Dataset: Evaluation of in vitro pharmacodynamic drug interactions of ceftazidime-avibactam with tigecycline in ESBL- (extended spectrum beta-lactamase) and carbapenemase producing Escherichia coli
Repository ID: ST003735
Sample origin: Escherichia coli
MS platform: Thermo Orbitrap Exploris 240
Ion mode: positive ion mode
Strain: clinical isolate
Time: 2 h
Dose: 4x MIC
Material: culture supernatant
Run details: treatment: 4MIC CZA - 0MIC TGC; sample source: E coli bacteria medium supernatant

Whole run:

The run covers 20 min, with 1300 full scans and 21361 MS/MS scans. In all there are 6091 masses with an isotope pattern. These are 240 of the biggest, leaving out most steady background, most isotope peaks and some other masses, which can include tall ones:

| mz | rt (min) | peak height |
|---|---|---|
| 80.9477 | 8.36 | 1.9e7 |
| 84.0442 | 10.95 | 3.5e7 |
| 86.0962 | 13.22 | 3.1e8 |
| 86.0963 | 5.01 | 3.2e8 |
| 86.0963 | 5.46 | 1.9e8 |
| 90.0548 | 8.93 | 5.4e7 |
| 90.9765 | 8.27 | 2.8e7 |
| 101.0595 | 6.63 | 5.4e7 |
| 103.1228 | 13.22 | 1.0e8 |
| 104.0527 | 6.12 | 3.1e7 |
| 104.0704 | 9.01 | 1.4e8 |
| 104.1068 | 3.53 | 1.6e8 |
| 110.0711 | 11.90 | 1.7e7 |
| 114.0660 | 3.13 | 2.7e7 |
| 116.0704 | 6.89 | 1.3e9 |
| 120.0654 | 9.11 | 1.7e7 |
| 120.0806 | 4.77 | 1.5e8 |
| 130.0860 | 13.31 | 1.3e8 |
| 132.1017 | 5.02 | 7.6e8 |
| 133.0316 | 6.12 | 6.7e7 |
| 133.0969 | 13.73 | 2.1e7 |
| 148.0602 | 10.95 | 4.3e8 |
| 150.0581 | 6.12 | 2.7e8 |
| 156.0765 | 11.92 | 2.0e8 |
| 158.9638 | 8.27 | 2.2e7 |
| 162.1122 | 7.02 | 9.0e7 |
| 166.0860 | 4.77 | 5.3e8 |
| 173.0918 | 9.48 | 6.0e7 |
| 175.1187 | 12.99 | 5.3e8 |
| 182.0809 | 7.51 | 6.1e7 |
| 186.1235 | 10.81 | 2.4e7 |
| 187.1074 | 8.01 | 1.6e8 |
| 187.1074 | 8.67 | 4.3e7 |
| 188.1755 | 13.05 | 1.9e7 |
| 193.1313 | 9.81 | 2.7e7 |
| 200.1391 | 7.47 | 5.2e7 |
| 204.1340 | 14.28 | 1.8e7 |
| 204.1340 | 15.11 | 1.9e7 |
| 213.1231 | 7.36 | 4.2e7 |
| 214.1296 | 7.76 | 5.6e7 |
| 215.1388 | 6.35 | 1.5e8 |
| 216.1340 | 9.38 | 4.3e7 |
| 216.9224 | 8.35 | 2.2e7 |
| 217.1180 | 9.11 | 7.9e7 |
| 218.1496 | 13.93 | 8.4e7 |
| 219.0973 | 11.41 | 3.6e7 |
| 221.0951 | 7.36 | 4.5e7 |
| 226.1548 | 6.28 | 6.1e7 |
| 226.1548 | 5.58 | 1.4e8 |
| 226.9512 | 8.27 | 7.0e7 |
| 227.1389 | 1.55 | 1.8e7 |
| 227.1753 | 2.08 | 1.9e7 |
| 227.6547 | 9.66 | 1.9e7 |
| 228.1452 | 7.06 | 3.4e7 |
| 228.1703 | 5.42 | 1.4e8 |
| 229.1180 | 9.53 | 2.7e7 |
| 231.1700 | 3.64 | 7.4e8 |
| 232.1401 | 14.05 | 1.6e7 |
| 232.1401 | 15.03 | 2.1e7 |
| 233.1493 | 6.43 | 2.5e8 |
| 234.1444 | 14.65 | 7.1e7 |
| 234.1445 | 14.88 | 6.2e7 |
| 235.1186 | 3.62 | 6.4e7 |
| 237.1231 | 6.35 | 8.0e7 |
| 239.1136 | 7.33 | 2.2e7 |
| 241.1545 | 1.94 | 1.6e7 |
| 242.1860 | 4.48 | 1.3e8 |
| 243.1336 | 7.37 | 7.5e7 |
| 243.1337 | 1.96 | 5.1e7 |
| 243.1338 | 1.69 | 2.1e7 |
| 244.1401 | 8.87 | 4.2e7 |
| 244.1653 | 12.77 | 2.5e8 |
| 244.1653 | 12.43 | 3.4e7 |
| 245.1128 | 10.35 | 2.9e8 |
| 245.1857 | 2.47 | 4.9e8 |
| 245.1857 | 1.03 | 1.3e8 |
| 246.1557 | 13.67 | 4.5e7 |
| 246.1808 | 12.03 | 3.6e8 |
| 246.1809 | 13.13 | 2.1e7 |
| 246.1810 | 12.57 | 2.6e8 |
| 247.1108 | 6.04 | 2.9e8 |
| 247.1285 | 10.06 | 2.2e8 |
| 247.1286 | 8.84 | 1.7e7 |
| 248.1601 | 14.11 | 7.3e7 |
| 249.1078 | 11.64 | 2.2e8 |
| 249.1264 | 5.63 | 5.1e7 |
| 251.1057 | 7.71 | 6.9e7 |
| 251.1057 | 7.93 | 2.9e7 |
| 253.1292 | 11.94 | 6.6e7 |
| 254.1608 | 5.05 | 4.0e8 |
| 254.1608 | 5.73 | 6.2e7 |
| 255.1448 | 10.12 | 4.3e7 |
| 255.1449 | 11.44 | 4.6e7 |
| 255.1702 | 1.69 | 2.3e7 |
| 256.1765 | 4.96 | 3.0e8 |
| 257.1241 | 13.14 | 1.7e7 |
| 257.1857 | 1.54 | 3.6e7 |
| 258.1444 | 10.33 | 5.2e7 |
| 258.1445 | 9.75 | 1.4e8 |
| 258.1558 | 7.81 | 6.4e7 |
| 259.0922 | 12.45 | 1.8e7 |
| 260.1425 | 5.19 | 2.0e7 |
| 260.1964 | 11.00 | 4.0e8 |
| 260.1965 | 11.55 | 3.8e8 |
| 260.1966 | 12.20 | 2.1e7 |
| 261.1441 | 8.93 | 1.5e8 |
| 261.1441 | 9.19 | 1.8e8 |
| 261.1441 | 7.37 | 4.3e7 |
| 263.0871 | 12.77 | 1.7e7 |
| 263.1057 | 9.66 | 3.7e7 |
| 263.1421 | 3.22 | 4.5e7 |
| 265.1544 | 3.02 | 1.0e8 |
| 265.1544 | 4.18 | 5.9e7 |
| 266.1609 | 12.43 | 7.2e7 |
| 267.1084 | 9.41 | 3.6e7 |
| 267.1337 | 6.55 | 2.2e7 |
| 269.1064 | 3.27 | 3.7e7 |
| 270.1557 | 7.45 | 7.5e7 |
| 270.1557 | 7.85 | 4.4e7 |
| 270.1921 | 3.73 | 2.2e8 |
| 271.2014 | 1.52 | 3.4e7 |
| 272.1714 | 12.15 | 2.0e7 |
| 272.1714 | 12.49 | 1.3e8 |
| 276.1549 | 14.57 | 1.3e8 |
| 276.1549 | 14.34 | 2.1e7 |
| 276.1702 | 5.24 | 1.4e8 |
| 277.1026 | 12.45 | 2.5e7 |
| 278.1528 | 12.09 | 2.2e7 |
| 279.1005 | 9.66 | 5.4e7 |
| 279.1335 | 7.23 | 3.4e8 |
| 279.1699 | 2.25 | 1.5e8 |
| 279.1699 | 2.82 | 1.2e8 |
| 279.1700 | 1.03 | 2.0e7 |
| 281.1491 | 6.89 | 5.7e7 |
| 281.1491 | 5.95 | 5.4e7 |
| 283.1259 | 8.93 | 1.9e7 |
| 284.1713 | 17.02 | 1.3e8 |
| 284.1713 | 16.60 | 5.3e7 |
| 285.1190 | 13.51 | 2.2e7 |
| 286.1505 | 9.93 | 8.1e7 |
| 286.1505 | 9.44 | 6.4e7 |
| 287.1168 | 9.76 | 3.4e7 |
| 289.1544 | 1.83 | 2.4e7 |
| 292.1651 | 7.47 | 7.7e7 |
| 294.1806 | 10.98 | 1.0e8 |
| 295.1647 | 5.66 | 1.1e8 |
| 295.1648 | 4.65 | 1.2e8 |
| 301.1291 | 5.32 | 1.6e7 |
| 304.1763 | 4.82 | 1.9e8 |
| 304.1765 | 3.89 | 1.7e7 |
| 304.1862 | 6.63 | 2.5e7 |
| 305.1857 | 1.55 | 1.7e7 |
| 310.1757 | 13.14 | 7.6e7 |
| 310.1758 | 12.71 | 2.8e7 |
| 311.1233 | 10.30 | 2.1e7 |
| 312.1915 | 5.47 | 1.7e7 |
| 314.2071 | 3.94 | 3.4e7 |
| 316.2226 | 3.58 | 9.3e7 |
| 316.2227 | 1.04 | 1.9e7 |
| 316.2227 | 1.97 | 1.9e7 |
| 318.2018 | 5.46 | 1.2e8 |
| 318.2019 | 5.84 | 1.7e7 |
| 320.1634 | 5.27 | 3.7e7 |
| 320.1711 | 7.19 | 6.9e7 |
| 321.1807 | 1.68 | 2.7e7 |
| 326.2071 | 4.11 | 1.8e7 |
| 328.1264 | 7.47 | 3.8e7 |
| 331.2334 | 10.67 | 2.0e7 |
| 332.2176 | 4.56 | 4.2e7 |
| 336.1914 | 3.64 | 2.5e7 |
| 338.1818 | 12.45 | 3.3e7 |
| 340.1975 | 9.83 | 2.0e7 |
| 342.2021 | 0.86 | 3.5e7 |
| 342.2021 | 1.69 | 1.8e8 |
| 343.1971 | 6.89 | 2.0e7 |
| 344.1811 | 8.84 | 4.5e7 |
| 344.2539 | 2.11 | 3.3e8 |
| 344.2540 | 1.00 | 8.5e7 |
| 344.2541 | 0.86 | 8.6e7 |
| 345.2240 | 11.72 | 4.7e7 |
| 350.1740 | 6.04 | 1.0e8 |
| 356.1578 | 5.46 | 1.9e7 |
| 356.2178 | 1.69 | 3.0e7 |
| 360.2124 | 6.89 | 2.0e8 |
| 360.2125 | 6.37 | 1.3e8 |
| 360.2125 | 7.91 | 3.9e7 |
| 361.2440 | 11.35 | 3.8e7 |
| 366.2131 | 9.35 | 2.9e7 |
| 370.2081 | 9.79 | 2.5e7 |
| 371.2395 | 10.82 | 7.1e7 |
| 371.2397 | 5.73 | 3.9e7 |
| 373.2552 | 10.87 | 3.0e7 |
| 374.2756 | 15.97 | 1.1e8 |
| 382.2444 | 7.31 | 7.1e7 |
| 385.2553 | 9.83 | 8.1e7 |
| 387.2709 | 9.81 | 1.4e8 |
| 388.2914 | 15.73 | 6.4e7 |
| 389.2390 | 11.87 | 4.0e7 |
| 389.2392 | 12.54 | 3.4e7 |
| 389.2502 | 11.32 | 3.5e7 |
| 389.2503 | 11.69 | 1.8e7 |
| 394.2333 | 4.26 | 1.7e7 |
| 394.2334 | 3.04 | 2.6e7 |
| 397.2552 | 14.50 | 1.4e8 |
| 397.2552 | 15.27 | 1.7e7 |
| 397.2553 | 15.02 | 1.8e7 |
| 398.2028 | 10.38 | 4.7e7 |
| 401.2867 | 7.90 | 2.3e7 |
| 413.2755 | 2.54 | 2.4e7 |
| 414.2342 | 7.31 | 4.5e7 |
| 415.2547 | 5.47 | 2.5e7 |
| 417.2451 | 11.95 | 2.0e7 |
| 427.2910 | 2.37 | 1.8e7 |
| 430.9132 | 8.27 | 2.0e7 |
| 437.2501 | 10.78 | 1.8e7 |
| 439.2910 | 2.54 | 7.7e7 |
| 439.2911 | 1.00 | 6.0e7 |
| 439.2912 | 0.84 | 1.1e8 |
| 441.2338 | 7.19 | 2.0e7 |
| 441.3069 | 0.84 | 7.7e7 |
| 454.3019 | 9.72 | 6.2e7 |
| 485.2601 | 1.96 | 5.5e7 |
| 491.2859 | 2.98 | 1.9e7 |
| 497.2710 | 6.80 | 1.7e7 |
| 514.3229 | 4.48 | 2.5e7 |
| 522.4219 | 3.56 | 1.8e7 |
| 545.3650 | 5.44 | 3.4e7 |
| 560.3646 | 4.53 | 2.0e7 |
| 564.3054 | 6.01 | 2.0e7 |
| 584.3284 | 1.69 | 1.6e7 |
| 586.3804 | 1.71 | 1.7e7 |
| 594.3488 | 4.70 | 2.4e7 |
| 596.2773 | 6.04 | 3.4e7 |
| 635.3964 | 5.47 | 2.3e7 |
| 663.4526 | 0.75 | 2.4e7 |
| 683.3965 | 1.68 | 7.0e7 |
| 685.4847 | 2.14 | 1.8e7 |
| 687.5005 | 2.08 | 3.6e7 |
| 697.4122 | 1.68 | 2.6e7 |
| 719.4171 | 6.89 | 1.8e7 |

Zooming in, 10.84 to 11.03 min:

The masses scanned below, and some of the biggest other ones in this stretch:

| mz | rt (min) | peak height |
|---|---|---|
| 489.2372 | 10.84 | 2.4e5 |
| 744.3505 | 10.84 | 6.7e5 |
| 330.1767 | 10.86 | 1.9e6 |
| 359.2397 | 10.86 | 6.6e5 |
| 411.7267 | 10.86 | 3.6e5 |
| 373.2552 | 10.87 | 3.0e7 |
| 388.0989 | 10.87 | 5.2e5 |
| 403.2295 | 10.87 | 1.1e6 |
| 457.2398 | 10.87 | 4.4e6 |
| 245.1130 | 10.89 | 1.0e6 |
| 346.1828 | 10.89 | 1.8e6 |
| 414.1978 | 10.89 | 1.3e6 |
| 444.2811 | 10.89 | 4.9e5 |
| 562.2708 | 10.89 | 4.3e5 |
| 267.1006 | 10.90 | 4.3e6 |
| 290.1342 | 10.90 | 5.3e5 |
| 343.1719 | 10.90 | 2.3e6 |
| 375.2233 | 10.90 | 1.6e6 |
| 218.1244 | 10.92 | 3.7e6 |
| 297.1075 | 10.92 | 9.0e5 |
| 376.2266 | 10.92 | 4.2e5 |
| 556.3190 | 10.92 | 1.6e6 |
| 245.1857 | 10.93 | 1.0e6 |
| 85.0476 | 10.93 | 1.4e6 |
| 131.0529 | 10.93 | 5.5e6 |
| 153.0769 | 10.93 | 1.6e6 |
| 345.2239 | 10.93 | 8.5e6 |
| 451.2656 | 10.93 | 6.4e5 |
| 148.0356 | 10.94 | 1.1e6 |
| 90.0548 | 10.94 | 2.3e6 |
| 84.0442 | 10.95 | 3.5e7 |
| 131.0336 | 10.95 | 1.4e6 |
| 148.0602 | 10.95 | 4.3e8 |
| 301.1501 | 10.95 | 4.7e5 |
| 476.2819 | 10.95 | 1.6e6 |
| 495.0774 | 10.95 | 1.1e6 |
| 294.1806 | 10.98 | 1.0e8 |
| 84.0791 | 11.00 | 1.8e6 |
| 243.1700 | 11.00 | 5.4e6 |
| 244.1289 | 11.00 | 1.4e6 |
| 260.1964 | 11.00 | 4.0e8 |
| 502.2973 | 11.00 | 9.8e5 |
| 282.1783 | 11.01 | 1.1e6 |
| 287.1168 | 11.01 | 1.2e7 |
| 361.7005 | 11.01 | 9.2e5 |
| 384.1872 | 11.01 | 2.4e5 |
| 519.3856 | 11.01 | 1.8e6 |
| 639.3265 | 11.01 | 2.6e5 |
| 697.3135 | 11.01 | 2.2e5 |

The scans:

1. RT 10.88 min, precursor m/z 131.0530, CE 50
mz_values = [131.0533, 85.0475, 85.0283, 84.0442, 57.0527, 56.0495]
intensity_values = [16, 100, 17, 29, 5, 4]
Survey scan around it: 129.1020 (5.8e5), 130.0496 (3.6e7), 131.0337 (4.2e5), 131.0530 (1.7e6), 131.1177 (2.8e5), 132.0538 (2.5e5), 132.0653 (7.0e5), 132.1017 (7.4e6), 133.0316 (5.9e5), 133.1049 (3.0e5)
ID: The ion is C5H8NO3+. What was isolated is the M+1 isotope of that ion.

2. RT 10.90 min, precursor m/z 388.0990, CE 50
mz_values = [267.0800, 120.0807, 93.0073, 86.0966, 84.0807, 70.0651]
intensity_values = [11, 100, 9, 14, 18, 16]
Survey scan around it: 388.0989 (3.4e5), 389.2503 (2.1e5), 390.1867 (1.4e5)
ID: C15H22N3O5S2+; most likely C15H21N3O5S2 as [M+H]+. No structure assigned. Class: Carboxylic acids and derivatives. A better scan would help confirm this.
Peaks:
  70.0651 = C4H8N+
  84.0807 = C5H10N+
  86.0966 = C5H12N+
  93.0073 = C4HN2O+
  120.0807 = C8H10N+
  267.0800 = C12H15N2O3S+ (C3H7NO2S lost)
Ranked candidates for C15H21N3O5S2 [M+H]+:
  NC(CSSCC(NC(=O)C(N)Cc1ccccc1)C(=O)O)C(=O)O (in silico), p=18%
  none of these, p=82%

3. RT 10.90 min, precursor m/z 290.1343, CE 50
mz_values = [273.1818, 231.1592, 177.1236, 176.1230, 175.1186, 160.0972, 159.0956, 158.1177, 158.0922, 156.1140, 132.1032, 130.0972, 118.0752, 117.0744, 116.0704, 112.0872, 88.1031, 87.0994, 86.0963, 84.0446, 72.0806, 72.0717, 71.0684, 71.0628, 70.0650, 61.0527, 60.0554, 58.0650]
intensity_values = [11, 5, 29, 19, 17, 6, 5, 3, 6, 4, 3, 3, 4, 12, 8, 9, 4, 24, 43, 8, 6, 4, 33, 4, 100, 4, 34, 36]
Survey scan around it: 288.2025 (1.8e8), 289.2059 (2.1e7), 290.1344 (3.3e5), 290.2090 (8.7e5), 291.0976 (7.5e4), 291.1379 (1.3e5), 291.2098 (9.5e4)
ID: By mass alone: 158.0922 C6H12N3O2+, 116.0704 C5H10NO2+, 112.0872 C5H10N3+, 86.0963 C5H12N+, 84.0446 C4H6NO+, 72.0806 C4H10N+, 70.0650 C4H8N+, 58.0650 C3H8N+. Often a marker: 86.0963 (leucine or isoleucine immonium), 70.0650 (proline immonium); isomers are possible. The spectrum may be mixed.

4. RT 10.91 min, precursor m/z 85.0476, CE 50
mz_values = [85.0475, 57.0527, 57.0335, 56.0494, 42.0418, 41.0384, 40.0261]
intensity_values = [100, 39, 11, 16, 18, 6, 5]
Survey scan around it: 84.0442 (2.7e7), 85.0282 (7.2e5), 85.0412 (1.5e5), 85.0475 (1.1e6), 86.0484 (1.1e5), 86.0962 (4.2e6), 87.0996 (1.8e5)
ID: The ion is C4H6NO+. What was isolated is the M+1 isotope of that ion.

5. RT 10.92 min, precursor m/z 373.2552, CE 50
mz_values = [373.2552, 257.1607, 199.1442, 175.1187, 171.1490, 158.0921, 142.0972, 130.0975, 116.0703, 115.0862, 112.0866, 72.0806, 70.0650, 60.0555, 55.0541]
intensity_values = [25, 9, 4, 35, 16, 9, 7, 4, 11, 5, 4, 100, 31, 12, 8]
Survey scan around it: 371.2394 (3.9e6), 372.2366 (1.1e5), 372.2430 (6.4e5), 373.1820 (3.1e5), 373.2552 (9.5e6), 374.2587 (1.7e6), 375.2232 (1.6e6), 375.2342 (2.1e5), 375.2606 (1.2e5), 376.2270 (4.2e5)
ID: [M+H]+ of C16H32N6O4; a weak lead is Val-Val-Arg, CC(C)C(N)C(=O)NC(C(=O)NC(CCCN=C(N)N)C(=O)O)C(C)C or something close to it. Class: Polypeptides.
Peaks:
  55.0541 = C4H7+
  70.0650 = C4H8N+
  72.0806 = C4H10N+
  115.0862 = C5H11N2O+
  116.0703 = C5H10NO2+
  130.0975 = C5H12N3O+
  142.0972 = C6H12N3O+
  158.0921 = C6H12N3O2+
  171.1490 = C9H19N2O+
  175.1187 = C6H15N4O2+ (C10H18N2O2 lost)
  199.1442 = C10H19N2O2+ (C6H14N4O2 lost)
  257.1607 = C11H21N4O3+ (C5H12N2O lost)
  373.2552 = precursor

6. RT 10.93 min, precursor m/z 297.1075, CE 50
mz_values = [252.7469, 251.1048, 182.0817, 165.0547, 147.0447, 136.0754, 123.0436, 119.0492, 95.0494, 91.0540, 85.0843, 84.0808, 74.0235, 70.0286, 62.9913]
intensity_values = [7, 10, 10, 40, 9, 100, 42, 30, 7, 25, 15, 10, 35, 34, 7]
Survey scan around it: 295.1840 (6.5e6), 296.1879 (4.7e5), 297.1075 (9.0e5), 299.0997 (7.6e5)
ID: Tentatively NC(CC(=O)NC(Cc1ccc(O)cc1)C(=O)O)C(=O)O (C13H16N2O6, [M+H]+).
Peaks:
  70.0286 = C3H4NO+
  74.0235 = C2H4NO2+
  84.0808 = C5H10N+
  91.0540 = C7H7+
  95.0494 = C6H7O+
  119.0492 = C8H7O+ (C5H10N2O5 lost)
  123.0436 = C7H7O2+ (C6H10N2O4 lost)
  136.0754 = C8H10NO+ (C5H7NO5 lost)
  147.0447 = C9H7O2+ (C4H10N2O4 lost)
  165.0547 = C9H9O3+ (C4H8N2O3 lost)
  182.0817 = C9H12NO3+ (C4H5NO3 lost)
Ranked candidates for C13H16N2O6 [M+H]+:
  NC(CC(=O)NC(Cc1ccc(O)cc1)C(=O)O)C(=O)O, p=52%
  Aspartyltyrosine, NC(CC(=O)O)C(=O)NC(Cc1ccc(O)cc1)C(=O)O, p=16%
  none of these, p=32%

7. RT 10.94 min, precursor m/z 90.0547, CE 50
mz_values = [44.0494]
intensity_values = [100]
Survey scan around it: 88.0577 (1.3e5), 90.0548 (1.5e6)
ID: C3H8NO2+; most likely C3H7NO2 as [M+H]+. No structure assigned. A better scan would help confirm this.
Peaks:
  44.0494 = C2H6N+ (CH2O2 lost)
Ranked candidates for C3H7NO2 [M+H]+:
  Sarcosine, CNCC(=O)O, p=33%
  none of these, p=67%

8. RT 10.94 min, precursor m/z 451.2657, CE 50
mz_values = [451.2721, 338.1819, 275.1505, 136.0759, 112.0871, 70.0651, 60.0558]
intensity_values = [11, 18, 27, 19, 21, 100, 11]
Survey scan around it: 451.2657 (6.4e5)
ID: [M+H]+ of C21H34N6O5; a weak lead is Arg-Tyr-Ile, CCC(C)C(NC(=O)C(Cc1ccc(O)cc1)NC(=O)C(N)CCCN=C(N)N)C(=O)O or something close to it. Class: Polypeptides.
Peaks:
  70.0651 = C4H8N+
  112.0871 = C5H10N3+
  136.0759 = C8H10NO+
  275.1505 = C14H19N4O2+ (C7H16N2O3 lost)
  338.1819 = C15H24N5O4+ (C6H11NO lost)

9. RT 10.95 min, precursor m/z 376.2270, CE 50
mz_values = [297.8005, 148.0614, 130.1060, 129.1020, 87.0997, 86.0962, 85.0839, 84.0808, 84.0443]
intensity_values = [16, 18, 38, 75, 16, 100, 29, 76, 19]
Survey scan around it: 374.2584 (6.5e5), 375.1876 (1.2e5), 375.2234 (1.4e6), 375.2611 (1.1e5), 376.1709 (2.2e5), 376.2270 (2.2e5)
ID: [M+H]+ of C16H30N4O6; a weak lead is aspartylisoleucyllysine, CCC(C)C(NC(=O)C(N)CC(=O)O)C(=O)NC(CCCCN)C(=O)O or something close to it. What was isolated is the M+1 isotope of that ion. The spectrum may be mixed.

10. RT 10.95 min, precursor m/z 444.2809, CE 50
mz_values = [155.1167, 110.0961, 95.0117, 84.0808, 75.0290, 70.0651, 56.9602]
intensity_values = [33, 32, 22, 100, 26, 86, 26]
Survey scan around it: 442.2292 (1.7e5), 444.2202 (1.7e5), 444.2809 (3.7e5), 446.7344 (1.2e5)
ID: By mass alone: 110.0961 C7H12N+, 84.0808 C5H10N+, 70.0651 C4H8N+. Often a marker: 84.0808 (lysine or pipecolate immonium), 70.0651 (proline immonium); isomers are possible.

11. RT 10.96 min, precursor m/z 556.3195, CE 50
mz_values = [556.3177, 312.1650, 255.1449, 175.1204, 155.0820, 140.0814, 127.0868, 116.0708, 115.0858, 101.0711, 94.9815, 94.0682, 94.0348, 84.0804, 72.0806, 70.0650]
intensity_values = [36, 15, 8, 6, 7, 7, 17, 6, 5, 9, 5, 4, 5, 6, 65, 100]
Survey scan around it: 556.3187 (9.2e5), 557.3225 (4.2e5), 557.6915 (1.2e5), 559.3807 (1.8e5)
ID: C23H42N9O7+; most likely C23H41N9O7 as [M+H]+. No structure assigned. Class: Polypeptides.
Peaks:
  70.0650 = C4H8N+
  72.0806 = C4H10N+
  84.0804 = C5H10N+
  101.0711 = C4H9N2O+
  115.0858 = C5H11N2O+
  116.0708 = C5H10NO2+
  127.0868 = C6H11N2O+
  140.0814 = C6H10N3O+
  155.0820 = C7H11N2O2+
  255.1449 = C11H19N4O3+
  312.1650 = C11H20N8O3+•
  556.3177 = precursor

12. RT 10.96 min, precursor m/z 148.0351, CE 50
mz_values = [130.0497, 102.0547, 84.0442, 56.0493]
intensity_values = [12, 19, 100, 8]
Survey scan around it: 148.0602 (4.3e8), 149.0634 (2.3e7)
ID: By mass alone: 84.0442 C4H6NO+, 56.0493 C3H6N+. Often a marker: 84.0442 (glutamate or glutamine fragment); isomers are possible. The spectrum may be mixed.

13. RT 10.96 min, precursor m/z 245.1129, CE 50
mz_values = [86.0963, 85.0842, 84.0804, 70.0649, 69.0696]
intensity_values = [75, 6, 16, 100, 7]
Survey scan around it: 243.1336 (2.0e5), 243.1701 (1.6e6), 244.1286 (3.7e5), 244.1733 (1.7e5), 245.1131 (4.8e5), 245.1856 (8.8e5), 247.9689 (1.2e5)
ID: Best ion formula, uncertain: C10H17N2O5+. Class: Carboxylic acids and derivatives. The spectrum may be mixed.
Peaks:
  69.0696 = C5H9+ (C5H8N2O5 lost)
  70.0649 = C4H8N+ (C6H9NO5 lost)
  84.0804 = C5H10N+ (C5H7NO5 lost)
  86.0963 = C5H12N+ (C5H5NO5 lost)
Ranked candidates for C10H16N2O5 [M+H]+:
  Prolylglutamic acid, O=C(O)CCC(NC(=O)C1CCCN1)C(=O)O, p=13%
  Glu-Pro, NC(CCC(=O)O)C(=O)N1CCCC1C(=O)O, p=3%
  none of these, p=84%

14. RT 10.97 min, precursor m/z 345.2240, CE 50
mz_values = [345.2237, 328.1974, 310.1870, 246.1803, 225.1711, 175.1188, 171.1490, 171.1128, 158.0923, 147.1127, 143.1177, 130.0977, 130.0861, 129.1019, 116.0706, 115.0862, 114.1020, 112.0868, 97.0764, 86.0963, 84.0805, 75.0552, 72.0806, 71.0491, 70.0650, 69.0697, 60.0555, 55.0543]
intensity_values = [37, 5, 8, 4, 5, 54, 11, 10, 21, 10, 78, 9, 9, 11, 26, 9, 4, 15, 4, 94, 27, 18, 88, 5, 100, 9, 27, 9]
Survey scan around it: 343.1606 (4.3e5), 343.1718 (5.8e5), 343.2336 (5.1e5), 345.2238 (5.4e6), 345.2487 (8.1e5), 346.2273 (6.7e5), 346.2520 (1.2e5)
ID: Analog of isoleucylarginine (CCC(C)C(N)C(=O)NC(CCCN=C(N)N)C(=O)O); mass difference +57.0215, +C2H3NO. So [M+H]+ of C14H28N6O4. The scaffold is a hypothesis.
Peaks:
  69.0697 = C5H9+
  70.0650 = C4H8N+
  72.0806 = C4H10N+
  84.0805 = C5H10N+
  86.0963 = C5H12N+
  97.0764 = C5H9N2+
  112.0868 = C5H10N3+
  114.1020 = C5H12N3+
  115.0862 = C5H11N2O+
  116.0706 = C5H10NO2+
  129.1019 = C6H13N2O+
  130.0861 = C6H12NO2+
  130.0977 = C5H12N3O+
  143.1177 = C7H15N2O+
  147.1127 = C6H15N2O2+ (C8H14N4O2 lost)
  158.0923 = C6H12N3O2+ (C8H17N3O2 lost)
  175.1188 = C6H15N4O2+ (C8H14N2O2 lost)
  310.1870 = C14H24N5O3+ (H2O + NH3 lost)
  328.1974 = C14H26N5O4+ (NH3 lost)
  345.2237 = precursor

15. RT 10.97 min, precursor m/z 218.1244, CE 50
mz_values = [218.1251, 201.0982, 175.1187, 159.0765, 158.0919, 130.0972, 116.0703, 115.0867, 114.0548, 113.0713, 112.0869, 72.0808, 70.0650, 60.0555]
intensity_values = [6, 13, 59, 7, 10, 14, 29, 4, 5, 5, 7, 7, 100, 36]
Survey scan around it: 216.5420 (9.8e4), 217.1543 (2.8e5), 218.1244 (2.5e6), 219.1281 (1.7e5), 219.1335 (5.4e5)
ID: Level 3: related to the [M+H]+ ion of Valylarginine, CC(C)C(N)C(=O)NC(CCCN=C(N)N)C(=O)O, with -C4H8 (-56.0626 Da). So [M+H]+ of C7H15N5O3. Treat the relationship as a lead only.
Peaks:
  70.0650 = C4H8N+ (C3H8N4O3 lost)
  72.0808 = C4H10N+ (C3H6N4O3 lost)
  112.0869 = C5H10N3+ (C2H6N2O3 lost)
  113.0713 = C5H9N2O+ (C2H7N3O2 lost)
  115.0867 = C5H11N2O+ (C2H5N3O2 lost)
  116.0703 = C5H10NO2+ (C2H6N4O lost)
  130.0972 = C5H12N3O+ (C2H4N2O2 lost)
  158.0919 = C6H12N3O2+ (CH4N2O lost)
  159.0765 = C6H11N2O3+ (CH5N3 lost)
  175.1187 = C6H15N4O2+ (HNCO lost)
  201.0982 = C7H13N4O3+ (NH3 lost)
  218.1251 = precursor

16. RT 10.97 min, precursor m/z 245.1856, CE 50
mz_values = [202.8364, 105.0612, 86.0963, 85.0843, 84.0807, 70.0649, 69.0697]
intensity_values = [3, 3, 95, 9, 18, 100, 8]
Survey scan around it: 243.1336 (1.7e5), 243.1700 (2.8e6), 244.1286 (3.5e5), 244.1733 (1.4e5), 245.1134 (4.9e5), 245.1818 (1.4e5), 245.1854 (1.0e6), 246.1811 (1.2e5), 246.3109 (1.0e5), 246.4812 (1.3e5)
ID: [M+H]+ of C12H24N2O3; a weak lead is H-Leu-Ile-OH, CCC(C)C(NC(=O)C(N)CC(C)C)C(=O)O or something close to it. Class: Carboxylic acids and derivatives.
Peaks:
  69.0697 = C5H9+ (C7H16N2O3 lost)
  70.0649 = C4H8N+ (C8H17NO3 lost)
  84.0807 = C5H10N+ (C7H15NO3 lost)
  86.0963 = C5H12N+ (C7H13NO3 lost)

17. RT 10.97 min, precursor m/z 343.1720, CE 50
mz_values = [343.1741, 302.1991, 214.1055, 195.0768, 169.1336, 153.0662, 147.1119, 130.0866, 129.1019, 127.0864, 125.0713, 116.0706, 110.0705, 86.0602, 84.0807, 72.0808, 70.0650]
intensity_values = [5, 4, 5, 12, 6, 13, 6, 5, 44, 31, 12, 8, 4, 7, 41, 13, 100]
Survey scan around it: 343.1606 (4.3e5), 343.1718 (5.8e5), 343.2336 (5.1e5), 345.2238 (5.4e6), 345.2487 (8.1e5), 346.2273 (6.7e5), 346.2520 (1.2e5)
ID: The ion is C13H23N6O5+. A better scan would help confirm this. The spectrum may be mixed.
Peaks:
  70.0650 = C4H8N+
  72.0808 = C4H10N+
  84.0807 = C5H10N+
  86.0602 = C4H8NO+
  116.0706 = C5H10NO2+
  125.0713 = C6H9N2O+
  127.0864 = C6H11N2O+
  129.1019 = C6H13N2O+
  130.0866 = C6H12NO2+
  147.1119 = C6H15N2O2+ (C7H8N4O3 lost)
  153.0662 = C7H9N2O2+ (C6H14N4O3 lost)
  169.1336 = C9H17N2O+ (C4H6N4O4 lost)
  195.0768 = C9H11N2O3+ (C4H12N4O2 lost)
  343.1741 = precursor

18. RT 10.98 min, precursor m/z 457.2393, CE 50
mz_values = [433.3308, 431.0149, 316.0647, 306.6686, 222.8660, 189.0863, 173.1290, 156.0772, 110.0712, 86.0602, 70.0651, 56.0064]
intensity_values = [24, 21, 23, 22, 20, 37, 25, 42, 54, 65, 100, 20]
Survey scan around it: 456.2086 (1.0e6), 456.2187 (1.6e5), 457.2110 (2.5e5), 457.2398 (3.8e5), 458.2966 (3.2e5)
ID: Best ion formula, uncertain: C19H33N6O7+.
Peaks:
  70.0651 = C4H8N+
  86.0602 = C4H8NO+
  110.0712 = C5H8N3+
  156.0772 = C6H10N3O2+
  173.1290 = C8H17N2O2+
  189.0863 = C7H13N2O4+

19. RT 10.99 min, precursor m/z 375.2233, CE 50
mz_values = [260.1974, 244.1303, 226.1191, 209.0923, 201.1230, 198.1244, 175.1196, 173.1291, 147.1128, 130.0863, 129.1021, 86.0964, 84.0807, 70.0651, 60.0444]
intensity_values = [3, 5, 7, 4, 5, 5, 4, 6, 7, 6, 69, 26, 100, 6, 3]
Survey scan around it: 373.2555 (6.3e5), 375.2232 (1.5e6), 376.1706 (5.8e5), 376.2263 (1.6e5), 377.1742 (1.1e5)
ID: C16H31N4O6+; most likely C16H30N4O6 as [M+H]+. No structure assigned.
Peaks:
  70.0651 = C4H8N+
  84.0807 = C5H10N+
  86.0964 = C5H12N+
  129.1021 = C6H13N2O+
  130.0863 = C6H12NO2+
  147.1128 = C6H15N2O2+
  173.1291 = C8H17N2O2+
  175.1196 = C6H15N4O2+
  198.1244 = C9H16N3O2+ (C7H15NO4 lost)
  201.1230 = C9H17N2O3+ (C7H14N2O3 lost)
  226.1191 = C10H16N3O3+ (C6H15NO3 lost)
Ranked candidates for C16H30N4O6 [M+H]+:
  isoleucylaspartyllysine, CCC(C)C(N)C(=O)NC(CC(=O)O)C(=O)NC(CCCCN)C(=O)O, p=24%
  leucylaspartyllysine, CC(C)CC(N)C(=O)NC(CC(=O)O)C(=O)NC(CCCCN)C(=O)O, p=7%
  none of these, p=69%

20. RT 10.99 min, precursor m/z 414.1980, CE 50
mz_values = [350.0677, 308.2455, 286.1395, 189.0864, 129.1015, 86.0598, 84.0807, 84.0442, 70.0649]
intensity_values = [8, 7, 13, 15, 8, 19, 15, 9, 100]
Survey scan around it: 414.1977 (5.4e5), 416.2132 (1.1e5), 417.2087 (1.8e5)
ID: C17H28N5O7+; most likely C17H27N5O7 as [M+H]+. No structure assigned.
Peaks:
  70.0649 = C4H8N+
  84.0442 = C4H6NO+
  84.0807 = C5H10N+
  86.0598 = C4H8NO+
  129.1015 = C6H13N2O+
  189.0864 = C7H13N2O4+
  286.1395 = C12H20N3O5+ (C5H8N2O2 lost)

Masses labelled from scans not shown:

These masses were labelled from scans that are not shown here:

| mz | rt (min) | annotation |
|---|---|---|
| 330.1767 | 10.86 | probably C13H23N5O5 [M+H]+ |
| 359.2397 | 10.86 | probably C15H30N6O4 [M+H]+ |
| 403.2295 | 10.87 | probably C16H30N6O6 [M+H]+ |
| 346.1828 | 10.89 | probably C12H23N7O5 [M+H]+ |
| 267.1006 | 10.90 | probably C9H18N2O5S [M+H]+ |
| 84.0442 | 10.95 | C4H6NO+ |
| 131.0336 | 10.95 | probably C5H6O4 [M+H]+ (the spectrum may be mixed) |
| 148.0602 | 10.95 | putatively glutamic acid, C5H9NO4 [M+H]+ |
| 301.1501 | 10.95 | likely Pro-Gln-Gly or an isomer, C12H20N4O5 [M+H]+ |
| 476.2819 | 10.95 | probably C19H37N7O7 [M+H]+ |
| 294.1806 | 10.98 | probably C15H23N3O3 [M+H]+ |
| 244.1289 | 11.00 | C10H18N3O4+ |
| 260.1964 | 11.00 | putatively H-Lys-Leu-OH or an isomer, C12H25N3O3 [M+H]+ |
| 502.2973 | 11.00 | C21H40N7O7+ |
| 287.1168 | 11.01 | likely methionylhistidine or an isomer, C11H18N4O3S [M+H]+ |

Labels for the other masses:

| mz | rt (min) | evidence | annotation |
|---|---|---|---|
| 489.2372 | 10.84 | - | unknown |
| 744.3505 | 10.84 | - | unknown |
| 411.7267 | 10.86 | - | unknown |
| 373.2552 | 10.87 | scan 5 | tentatively Val-Val-Arg or an isomer, C16H32N6O4 [M+H]+ |
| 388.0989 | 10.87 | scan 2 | probably C15H21N3O5S2 [M+H]+ |
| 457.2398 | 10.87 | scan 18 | tentatively C19H33N6O7+ |
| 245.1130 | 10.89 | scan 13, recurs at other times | tentatively C10H17N2O5+ (the spectrum may be mixed) (perhaps background, or a peak's tail) |
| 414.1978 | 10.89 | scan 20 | probably C17H27N5O7 [M+H]+ |
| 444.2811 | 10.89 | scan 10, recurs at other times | unknown (perhaps background, or a peak's tail) |
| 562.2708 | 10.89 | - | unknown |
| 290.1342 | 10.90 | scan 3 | unknown |
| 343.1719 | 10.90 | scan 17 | probably C13H23N6O5+ (the spectrum may be mixed) |
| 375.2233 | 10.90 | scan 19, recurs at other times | probably C16H30N4O6 [M+H]+ (perhaps background, or a peak's tail) |
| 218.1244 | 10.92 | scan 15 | probably C7H15N5O3 [M+H]+ |
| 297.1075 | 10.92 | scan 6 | tentatively NC(CC(=O)NC(Cc1ccc(O)cc1)C(=O)O)C(=O)O, C13H16N2O6 [M+H]+ |
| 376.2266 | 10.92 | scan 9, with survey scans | probably an isotope peak of 375.2233 |
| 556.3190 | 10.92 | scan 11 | probably C23H41N9O7 [M+H]+ |
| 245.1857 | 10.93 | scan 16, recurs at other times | tentatively H-Leu-Ile-OH or an isomer, C12H24N2O3 [M+H]+ (perhaps background, or a peak's tail) |
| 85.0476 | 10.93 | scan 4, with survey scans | probably an isotope peak of 84.0442 |
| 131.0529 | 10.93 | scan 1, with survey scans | probably an isotope peak of 130.0496 |
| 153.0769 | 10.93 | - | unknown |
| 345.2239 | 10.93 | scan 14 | probably C14H28N6O4 [M+H]+ |
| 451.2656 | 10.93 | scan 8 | tentatively Arg-Tyr-Ile or an isomer, C21H34N6O5 [M+H]+ |
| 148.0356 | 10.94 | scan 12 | unknown |
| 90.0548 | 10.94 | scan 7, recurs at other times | probably C3H7NO2 [M+H]+ (perhaps background, or a peak's tail) |
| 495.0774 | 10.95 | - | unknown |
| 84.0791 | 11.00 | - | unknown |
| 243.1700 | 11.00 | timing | probably [M+H-NH3]+ of the molecule that gives 260.1964 (putatively H-Lys-Leu-OH or an isomer) |
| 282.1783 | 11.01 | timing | probably [M+Na]+ of the molecule that gives 260.1964 (putatively H-Lys-Leu-OH or an isomer) |
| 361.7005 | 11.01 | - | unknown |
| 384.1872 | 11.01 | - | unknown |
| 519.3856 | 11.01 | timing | probably [2M+H]+ of the molecule that gives 260.1964 (putatively H-Lys-Leu-OH or an isomer) |
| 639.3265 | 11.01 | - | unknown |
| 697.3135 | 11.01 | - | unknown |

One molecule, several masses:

- At 11.00 min, 4 masses probably come from one molecule, putatively H-Lys-Leu-OH or an isomer (C12H25N3O3): 260.1964 [M+H]+, 282.1783 [M+Na]+, 519.3856 [2M+H]+ and 243.1700 [M+H-NH3]+.